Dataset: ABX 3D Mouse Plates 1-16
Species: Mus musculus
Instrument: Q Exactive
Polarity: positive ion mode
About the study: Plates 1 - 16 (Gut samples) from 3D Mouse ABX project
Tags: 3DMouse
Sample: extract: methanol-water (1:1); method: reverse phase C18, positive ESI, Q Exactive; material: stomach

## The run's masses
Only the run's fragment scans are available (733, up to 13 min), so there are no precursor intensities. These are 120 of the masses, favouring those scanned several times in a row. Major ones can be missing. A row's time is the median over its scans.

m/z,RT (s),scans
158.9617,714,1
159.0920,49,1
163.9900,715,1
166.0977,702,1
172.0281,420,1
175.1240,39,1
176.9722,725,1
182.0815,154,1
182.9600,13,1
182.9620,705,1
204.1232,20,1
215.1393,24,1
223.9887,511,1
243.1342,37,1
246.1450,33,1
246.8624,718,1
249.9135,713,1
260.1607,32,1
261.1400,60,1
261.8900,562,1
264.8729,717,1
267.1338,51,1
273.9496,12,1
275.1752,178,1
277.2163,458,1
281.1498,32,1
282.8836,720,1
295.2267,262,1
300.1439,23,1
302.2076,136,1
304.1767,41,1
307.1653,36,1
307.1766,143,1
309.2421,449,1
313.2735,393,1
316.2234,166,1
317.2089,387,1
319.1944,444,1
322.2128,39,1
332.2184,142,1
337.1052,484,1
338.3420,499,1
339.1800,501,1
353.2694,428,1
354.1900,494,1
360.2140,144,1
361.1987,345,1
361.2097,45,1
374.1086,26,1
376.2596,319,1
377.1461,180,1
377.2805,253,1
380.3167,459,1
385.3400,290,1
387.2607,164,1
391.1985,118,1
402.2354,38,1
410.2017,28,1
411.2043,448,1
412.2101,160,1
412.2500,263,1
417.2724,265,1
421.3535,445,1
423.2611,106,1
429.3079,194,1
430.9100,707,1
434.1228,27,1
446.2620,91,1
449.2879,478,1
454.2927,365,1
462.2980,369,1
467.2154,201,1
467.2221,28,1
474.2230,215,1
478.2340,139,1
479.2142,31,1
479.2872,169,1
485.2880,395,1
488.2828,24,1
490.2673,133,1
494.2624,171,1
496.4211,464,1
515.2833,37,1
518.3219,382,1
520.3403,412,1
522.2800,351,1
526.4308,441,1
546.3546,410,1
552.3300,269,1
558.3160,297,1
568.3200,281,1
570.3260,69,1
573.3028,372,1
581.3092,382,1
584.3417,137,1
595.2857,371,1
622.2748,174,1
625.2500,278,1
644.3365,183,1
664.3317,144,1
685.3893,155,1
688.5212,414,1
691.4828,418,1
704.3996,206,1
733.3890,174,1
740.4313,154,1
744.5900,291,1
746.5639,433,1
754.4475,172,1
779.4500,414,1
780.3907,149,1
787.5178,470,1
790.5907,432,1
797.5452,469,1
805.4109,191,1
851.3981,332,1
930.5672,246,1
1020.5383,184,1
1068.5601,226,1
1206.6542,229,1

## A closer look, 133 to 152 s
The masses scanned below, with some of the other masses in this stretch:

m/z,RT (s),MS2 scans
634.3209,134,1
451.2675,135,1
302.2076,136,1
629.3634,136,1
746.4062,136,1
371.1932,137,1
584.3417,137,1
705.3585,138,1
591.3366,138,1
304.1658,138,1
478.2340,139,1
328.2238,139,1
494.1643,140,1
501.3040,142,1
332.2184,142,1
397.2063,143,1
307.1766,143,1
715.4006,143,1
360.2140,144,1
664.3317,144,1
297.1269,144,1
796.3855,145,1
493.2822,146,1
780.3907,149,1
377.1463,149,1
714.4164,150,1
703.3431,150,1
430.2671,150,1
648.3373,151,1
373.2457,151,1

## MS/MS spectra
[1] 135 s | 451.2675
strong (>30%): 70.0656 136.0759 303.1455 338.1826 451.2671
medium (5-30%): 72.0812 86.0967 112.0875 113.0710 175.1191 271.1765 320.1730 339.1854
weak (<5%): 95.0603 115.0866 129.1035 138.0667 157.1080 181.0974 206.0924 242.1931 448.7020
Tentatively tyrosylisoleucylarginine, CCC(C)C(NC(=O)C(N)Cc1ccc(O)cc1)C(=O)NC(CCCN=C(N)N)C(=O)O or a related isomer (C21H34N6O5, [M+H]+). Confidence 0.51. Class: Polypeptides.
Peak assignments: m/z 451.2671 C21H35N6O5+ precursor | m/z 338.1826 C15H24N5O4+ | m/z 320.1730 C15H22N5O3+ | m/z 303.1455 C15H19N4O3+ | m/z 271.1765 C12H23N4O3+ | m/z 206.0924 C10H12N3O2+ | m/z 181.0974 C9H13N2O2+ | m/z 175.1191 C6H15N4O2+ | m/z 157.1080 C6H13N4O+ | m/z 138.0667 C6H8N3O+ | m/z 136.0759 C8H10NO+ | m/z 115.0866 C5H11N2O+ | m/z 113.0710 C5H9N2O+ | m/z 112.0875 C5H10N3+ | m/z 95.0603 C5H7N2+ | m/z 86.0967 C5H12N+ | m/z 72.0812 C4H10N+ | m/z 70.0656 C4H8N+

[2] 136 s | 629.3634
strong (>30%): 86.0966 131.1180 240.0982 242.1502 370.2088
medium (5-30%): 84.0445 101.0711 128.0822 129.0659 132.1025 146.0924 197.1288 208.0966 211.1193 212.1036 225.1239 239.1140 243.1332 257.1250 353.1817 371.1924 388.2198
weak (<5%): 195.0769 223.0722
Likely formula C27H48N8O9 ([M+H]+, ion C27H49N8O9+). Confidence 0.88. Class: Polypeptides.
Peak assignments: m/z 388.2198 C16H30N5O6+ | m/z 371.1924 C16H27N4O6+ | m/z 242.1502 C11H20N3O3+ | m/z 240.0982 C10H14N3O4+ | m/z 225.1239 C11H17N2O3+ | m/z 212.1036 C9H14N3O3+ | m/z 211.1193 C9H15N4O2+ | m/z 208.0966 C11H14NO3+ | m/z 197.1288 C10H17N2O2+ | m/z 195.0769 C9H11N2O3+ | m/z 146.0924 C5H12N3O2+ | m/z 132.1025 C6H14NO2+ | m/z 131.1180 C6H15N2O+ | m/z 129.0659 C5H9N2O2+ | m/z 128.0822 C5H10N3O+ | m/z 101.0711 C4H9N2O+ | m/z 86.0966 C5H12N+ | m/z 84.0445 C4H6NO+

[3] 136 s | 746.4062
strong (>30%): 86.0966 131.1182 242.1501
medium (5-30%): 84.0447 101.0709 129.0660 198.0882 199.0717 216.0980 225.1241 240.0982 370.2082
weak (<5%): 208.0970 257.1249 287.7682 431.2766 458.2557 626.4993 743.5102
Fragments with one fitting formula: 131.1182 C6H15N2O+, 129.0660 C5H9N2O2+, 101.0709 C4H9N2O+, 86.0966 C5H12N+, 84.0447 C4H6NO+. Possible markers: 86.0966 (leucine or isoleucine immonium), 84.0447 (glutamate or glutamine fragment).

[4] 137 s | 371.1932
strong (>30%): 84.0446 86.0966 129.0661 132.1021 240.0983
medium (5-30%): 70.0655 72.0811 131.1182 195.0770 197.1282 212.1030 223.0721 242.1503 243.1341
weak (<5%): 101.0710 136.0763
Likely formula C16H26N4O6 ([M+H]+, ion C16H27N4O6+). Confidence 0.81.
Peak assignments: m/z 243.1341 C11H19N2O4+ | m/z 242.1503 C11H20N3O3+ | m/z 240.0983 C10H14N3O4+ | m/z 223.0721 C10H11N2O4+ | m/z 212.1030 C9H14N3O3+ | m/z 197.1282 C10H17N2O2+ | m/z 195.0770 C9H11N2O3+ | m/z 136.0763 C8H10NO+ | m/z 132.1021 C6H14NO2+ | m/z 131.1182 C6H15N2O+ | m/z 129.0661 C5H9N2O2+ | m/z 101.0710 C4H9N2O+ | m/z 86.0966 C5H12N+ | m/z 84.0446 C4H6NO+ | m/z 72.0811 C4H10N+ | m/z 70.0655 C4H8N+
Possible structures for C16H26N4O6 [M+H]+ (probability): CC(C)CC(NC(=O)C(CCC(N)=O)NC(=O)C1CCC(=O)N1)C(=O)O (in silico): 9% | CCC(C)C(NC(=O)C(CCC(N)=O)NC(=O)C1CCC(=O)N1)C(=O)O (in silico): 3% | none of these: 88%

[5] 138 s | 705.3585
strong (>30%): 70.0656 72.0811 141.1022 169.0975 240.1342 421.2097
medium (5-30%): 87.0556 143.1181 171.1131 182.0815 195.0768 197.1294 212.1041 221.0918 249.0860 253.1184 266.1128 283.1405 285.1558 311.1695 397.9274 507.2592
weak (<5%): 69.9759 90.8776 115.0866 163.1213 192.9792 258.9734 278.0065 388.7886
Fragments with one fitting formula: 169.0975 C8H13N2O2+, 143.1181 C7H15N2O+, 87.0556 C3H7N2O+, 72.0811 C4H10N+, 70.0656 C4H8N+. Possible markers: 70.0656 (proline immonium).

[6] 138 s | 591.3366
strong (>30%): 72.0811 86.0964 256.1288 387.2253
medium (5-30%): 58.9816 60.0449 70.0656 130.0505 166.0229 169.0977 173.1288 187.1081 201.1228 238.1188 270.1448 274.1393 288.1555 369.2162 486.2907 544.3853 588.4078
Best ion formula, uncertain: C25H47N6O10+. This ion alone may not settle the call. Confidence 0.57.
Peak assignments: m/z 387.2253 C17H31N4O6+ | m/z 369.2162 C22H29N2O3+ | m/z 288.1555 C12H22N3O5+ | m/z 274.1393 C11H20N3O5+ | m/z 270.1448 C12H20N3O4+ | m/z 256.1288 C11H18N3O4+ | m/z 238.1188 C11H16N3O3+ | m/z 201.1228 C9H17N2O3+ | m/z 187.1081 C8H15N2O3+ | m/z 173.1288 C8H17N2O2+ | m/z 169.0977 C8H13N2O2+ | m/z 130.0505 C5H8NO3+ | m/z 86.0964 C5H12N+ | m/z 72.0811 C4H10N+ | m/z 70.0656 C4H8N+ | m/z 60.0449 C2H6NO+

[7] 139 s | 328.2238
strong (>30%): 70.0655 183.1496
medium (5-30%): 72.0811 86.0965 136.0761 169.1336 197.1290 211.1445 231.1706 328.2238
Likely formula C16H29N3O4 ([M+H]+, ion C16H30N3O4+). Confidence 0.94.
Peak assignments: m/z 328.2238 C16H30N3O4+ precursor | m/z 231.1706 C11H23N2O3+ (C5H7NO lost) | m/z 211.1445 C11H19N2O2+ | m/z 197.1290 C10H17N2O2+ | m/z 183.1496 C10H19N2O+ | m/z 169.1336 C9H17N2O+ | m/z 136.0761 C8H10NO+ | m/z 86.0965 C5H12N+ | m/z 72.0811 C4H10N+ | m/z 70.0655 C4H8N+
Possible structures for C16H29N3O4 [M+H]+ (probability): Ile-Pro-Val, CCC(C)C(N)C(=O)N1CCCC1C(=O)NC(C(=O)O)C(C)C: 28% | Leu-Pro-Val, CC(C)CC(N)C(=O)N1CCCC1C(=O)NC(C(=O)O)C(C)C: 10% | CCC(C)C(NC(=O)C1CCCN1C(=O)C(N)C(C)C)C(=O)O: 3% | none of these: 59%

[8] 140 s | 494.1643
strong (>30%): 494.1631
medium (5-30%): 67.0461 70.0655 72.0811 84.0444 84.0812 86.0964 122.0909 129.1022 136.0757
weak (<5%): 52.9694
Fragments with one fitting formula: 86.0964 C5H12N+, 84.0812 C5H10N+, 84.0444 C4H6NO+, 72.0811 C4H10N+, 70.0655 C4H8N+. Possible markers: 86.0964 (leucine or isoleucine immonium), 84.0812 (lysine or pipecolate immonium), 84.0444 (glutamate or glutamine fragment).

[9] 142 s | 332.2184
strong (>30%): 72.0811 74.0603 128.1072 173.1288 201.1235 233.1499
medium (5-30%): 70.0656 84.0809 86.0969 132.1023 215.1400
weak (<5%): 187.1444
Likely formula C15H29N3O5 ([M+H]+, ion C15H30N3O5+). Confidence 1.00. Class: Polypeptides.
Peak assignments: m/z 233.1499 C10H21N2O4+ (C5H9NO lost) | m/z 215.1400 C10H19N2O3+ | m/z 201.1235 C9H17N2O3+ | m/z 187.1444 C9H19N2O2+ | m/z 173.1288 C8H17N2O2+ | m/z 132.1023 C6H14NO2+ | m/z 128.1072 C7H14NO+ | m/z 86.0969 C5H12N+ | m/z 84.0809 C5H10N+ | m/z 74.0603 C3H8NO+ | m/z 72.0811 C4H10N+ | m/z 70.0656 C4H8N+
Possible structures for C15H29N3O5 [M+H]+ (probability): Val-Thr-Leu, CC(C)CC(NC(=O)C(NC(=O)C(N)C(C)C)C(C)O)C(=O)O: 16% | Val-Thr-Ile, CCC(C)C(NC(=O)C(NC(=O)C(N)C(C)C)C(C)O)C(=O)O: 6% | none of these: 78%

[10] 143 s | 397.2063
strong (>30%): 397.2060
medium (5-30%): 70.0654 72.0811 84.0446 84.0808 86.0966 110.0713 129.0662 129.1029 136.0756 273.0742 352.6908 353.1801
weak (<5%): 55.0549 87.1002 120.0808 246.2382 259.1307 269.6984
Best ion formula, uncertain: C16H30N4NaO6+. Confidence 0.62.
Peak assignments: m/z 397.2060 C16H30N4NaO6+ precursor | m/z 353.1801 C14H26N4NaO5+ (C2H4O lost) | m/z 259.1307 C14H20NaO3+ | m/z 136.0756 C8H10NO+ | m/z 129.1029 C6H13N2O+ | m/z 129.0662 C5H9N2O2+ | m/z 120.0808 C8H10N+ | m/z 110.0713 C5H8N3+ | m/z 86.0966 C5H12N+ | m/z 84.0808 C5H10N+ | m/z 84.0446 C4H6NO+ | m/z 72.0811 C4H10N+ | m/z 70.0654 C4H8N+ | m/z 55.0549 C4H7+

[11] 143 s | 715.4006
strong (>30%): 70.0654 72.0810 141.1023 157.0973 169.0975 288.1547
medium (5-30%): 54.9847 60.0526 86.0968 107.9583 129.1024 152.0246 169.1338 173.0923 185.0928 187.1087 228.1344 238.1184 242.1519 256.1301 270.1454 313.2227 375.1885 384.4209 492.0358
Best ion formula, uncertain: C31H55N8O11+. Confidence 0.69.
Peak assignments: m/z 238.1184 C11H16N3O3+ | m/z 228.1344 C10H18N3O3+ | m/z 187.1087 C8H15N2O3+ | m/z 185.0928 C8H13N2O3+ | m/z 173.0923 C7H13N2O3+ | m/z 169.1338 C9H17N2O+ | m/z 169.0975 C8H13N2O2+ | m/z 157.0973 C7H13N2O2+ | m/z 141.1023 C7H13N2O+ | m/z 129.1024 C6H13N2O+ | m/z 86.0968 C5H12N+ | m/z 72.0810 C4H10N+ | m/z 70.0654 C4H8N+
Possible structures for C31H54N8O11 [M+H]+ (probability): CC(C)CC(N)C(=O)NC(C)C(=O)NCC(=O)NC(C(=O)NC(CO)C(=O)N1CCCC1C(=O)NC(C)C(=O)NC(C(=O)O)C(C)O)C(C)C (in silico): 12% | none of these: 88%

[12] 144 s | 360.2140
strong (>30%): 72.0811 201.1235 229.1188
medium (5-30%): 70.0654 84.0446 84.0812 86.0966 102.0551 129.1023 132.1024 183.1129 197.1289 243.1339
Likely formula C16H29N3O6 ([M+H]+, ion C16H30N3O6+). Confidence 0.97.
Peak assignments: m/z 243.1339 C11H19N2O4+ | m/z 229.1188 C10H17N2O4+ | m/z 201.1235 C9H17N2O3+ | m/z 197.1289 C10H17N2O2+ | m/z 183.1129 C9H15N2O2+ | m/z 132.1024 C6H14NO2+ | m/z 129.1023 C6H13N2O+ | m/z 102.0551 C4H8NO2+ | m/z 86.0966 C5H12N+ | m/z 84.0812 C5H10N+ | m/z 84.0446 C4H6NO+ | m/z 72.0811 C4H10N+ | m/z 70.0654 C4H8N+
Possible structures for C16H29N3O6 [M+H]+ (probability): Val-Glu-Ile, CCC(C)C(NC(=O)C(CCC(=O)O)NC(=O)C(N)C(C)C)C(=O)O: 7% | Glu-Val-Ile, CCC(C)C(NC(=O)C(NC(=O)C(N)CCC(=O)O)C(C)C)C(=O)O: 3% | none of these: 90%

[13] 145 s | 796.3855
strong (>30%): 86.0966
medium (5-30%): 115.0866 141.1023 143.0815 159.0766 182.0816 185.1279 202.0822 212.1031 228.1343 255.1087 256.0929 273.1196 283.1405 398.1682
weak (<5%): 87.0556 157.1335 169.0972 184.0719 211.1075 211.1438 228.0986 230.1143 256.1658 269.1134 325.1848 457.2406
Fragments with one fitting formula: 159.0766 C6H11N2O3+, 143.0815 C6H11N2O2+, 115.0866 C5H11N2O+, 86.0966 C5H12N+.

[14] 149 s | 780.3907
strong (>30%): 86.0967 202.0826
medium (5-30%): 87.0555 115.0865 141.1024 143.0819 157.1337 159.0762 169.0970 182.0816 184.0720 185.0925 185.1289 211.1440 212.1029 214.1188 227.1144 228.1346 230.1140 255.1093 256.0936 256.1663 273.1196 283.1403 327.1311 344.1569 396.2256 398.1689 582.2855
Best ion formula, uncertain: C34H54N9O12+. Confidence 0.58.
Peak assignments: m/z 582.2855 C20H40N9O11+ | m/z 256.1663 C12H22N3O3+ | m/z 228.1346 C10H18N3O3+ | m/z 227.1144 C9H15N4O3+ | m/z 214.1188 C9H16N3O3+ | m/z 212.1029 C9H14N3O3+ | m/z 211.1440 C11H19N2O2+ | m/z 202.0826 C7H12N3O4+ | m/z 185.1289 C9H17N2O2+ | m/z 185.0925 C8H13N2O3+ | m/z 184.0720 C7H10N3O3+ | m/z 182.0816 C9H12NO3+ | m/z 169.0970 C8H13N2O2+ | m/z 159.0762 C6H11N2O3+ | m/z 157.1337 C8H17N2O+ | m/z 143.0819 C6H11N2O2+ | m/z 141.1024 C7H13N2O+ | m/z 115.0865 C5H11N2O+ | m/z 87.0555 C3H7N2O+ | m/z 86.0967 C5H12N+

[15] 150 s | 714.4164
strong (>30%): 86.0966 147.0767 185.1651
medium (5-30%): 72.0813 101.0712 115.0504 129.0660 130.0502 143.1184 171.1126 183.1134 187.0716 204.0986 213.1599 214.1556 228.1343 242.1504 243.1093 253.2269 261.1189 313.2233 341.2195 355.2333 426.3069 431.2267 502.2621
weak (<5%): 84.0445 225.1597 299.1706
Best ion formula, uncertain: C31H56N9O10+. Confidence 0.69.
Peak assignments: m/z 502.2621 C20H36N7O8+ | m/z 313.2233 C15H29N4O3+ | m/z 261.1189 C9H17N4O5+ | m/z 253.2269 C15H29N2O+ | m/z 242.1504 C11H20N3O3+ | m/z 228.1343 C10H18N3O3+ | m/z 225.1597 C12H21N2O2+ | m/z 214.1556 C10H20N3O2+ | m/z 213.1599 C11H21N2O2+ | m/z 187.0716 C7H11N2O4+ | m/z 185.1651 C10H21N2O+ | m/z 183.1134 C9H15N2O2+ | m/z 171.1126 C8H15N2O2+ | m/z 147.0767 C5H11N2O3+ | m/z 143.1184 C7H15N2O+ | m/z 130.0502 C5H8NO3+ | m/z 129.0660 C5H9N2O2+ | m/z 115.0504 C4H7N2O2+ | m/z 101.0712 C4H9N2O+ | m/z 86.0966 C5H12N+ | m/z 84.0445 C4H6NO+ | m/z 72.0813 C4H10N+

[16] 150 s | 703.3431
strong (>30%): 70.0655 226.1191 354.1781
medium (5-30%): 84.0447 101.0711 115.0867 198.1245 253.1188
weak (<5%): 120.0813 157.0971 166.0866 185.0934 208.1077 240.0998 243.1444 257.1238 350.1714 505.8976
Fragments with one fitting formula: 115.0867 C5H11N2O+, 101.0711 C4H9N2O+, 84.0447 C4H6NO+, 70.0655 C4H8N+. Possible markers: 70.0655 (proline immonium).

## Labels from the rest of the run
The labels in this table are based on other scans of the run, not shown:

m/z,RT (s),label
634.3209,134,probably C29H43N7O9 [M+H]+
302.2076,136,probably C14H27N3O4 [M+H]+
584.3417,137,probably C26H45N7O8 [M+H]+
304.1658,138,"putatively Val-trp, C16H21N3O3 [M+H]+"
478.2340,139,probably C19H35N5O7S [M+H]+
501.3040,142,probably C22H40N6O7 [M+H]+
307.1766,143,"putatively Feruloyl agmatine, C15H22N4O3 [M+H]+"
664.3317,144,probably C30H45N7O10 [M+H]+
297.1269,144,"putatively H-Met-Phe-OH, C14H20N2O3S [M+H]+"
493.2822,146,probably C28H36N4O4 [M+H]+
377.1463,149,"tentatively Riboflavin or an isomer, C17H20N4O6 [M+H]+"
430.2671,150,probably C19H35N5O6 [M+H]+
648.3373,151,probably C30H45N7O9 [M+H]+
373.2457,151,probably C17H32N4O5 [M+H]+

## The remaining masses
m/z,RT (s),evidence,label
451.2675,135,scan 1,"tentatively tyrosylisoleucylarginine or an isomer, C21H34N6O5 [M+H]+"
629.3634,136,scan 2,probably C27H48N8O9 [M+H]+
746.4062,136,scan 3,unknown
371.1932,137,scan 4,probably C16H26N4O6 [M+H]+
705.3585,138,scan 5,unknown
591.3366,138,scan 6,tentatively C25H47N6O10+
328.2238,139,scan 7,probably C16H29N3O4 [M+H]+
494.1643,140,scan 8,unknown
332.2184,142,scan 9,probably C15H29N3O5 [M+H]+
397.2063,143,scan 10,tentatively C16H30N4NaO6+
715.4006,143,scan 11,tentatively C31H55N8O11+
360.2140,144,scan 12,probably C16H29N3O6 [M+H]+
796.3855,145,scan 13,unknown
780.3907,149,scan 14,tentatively C34H54N9O12+
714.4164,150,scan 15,tentatively C31H56N9O10+
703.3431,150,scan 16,unknown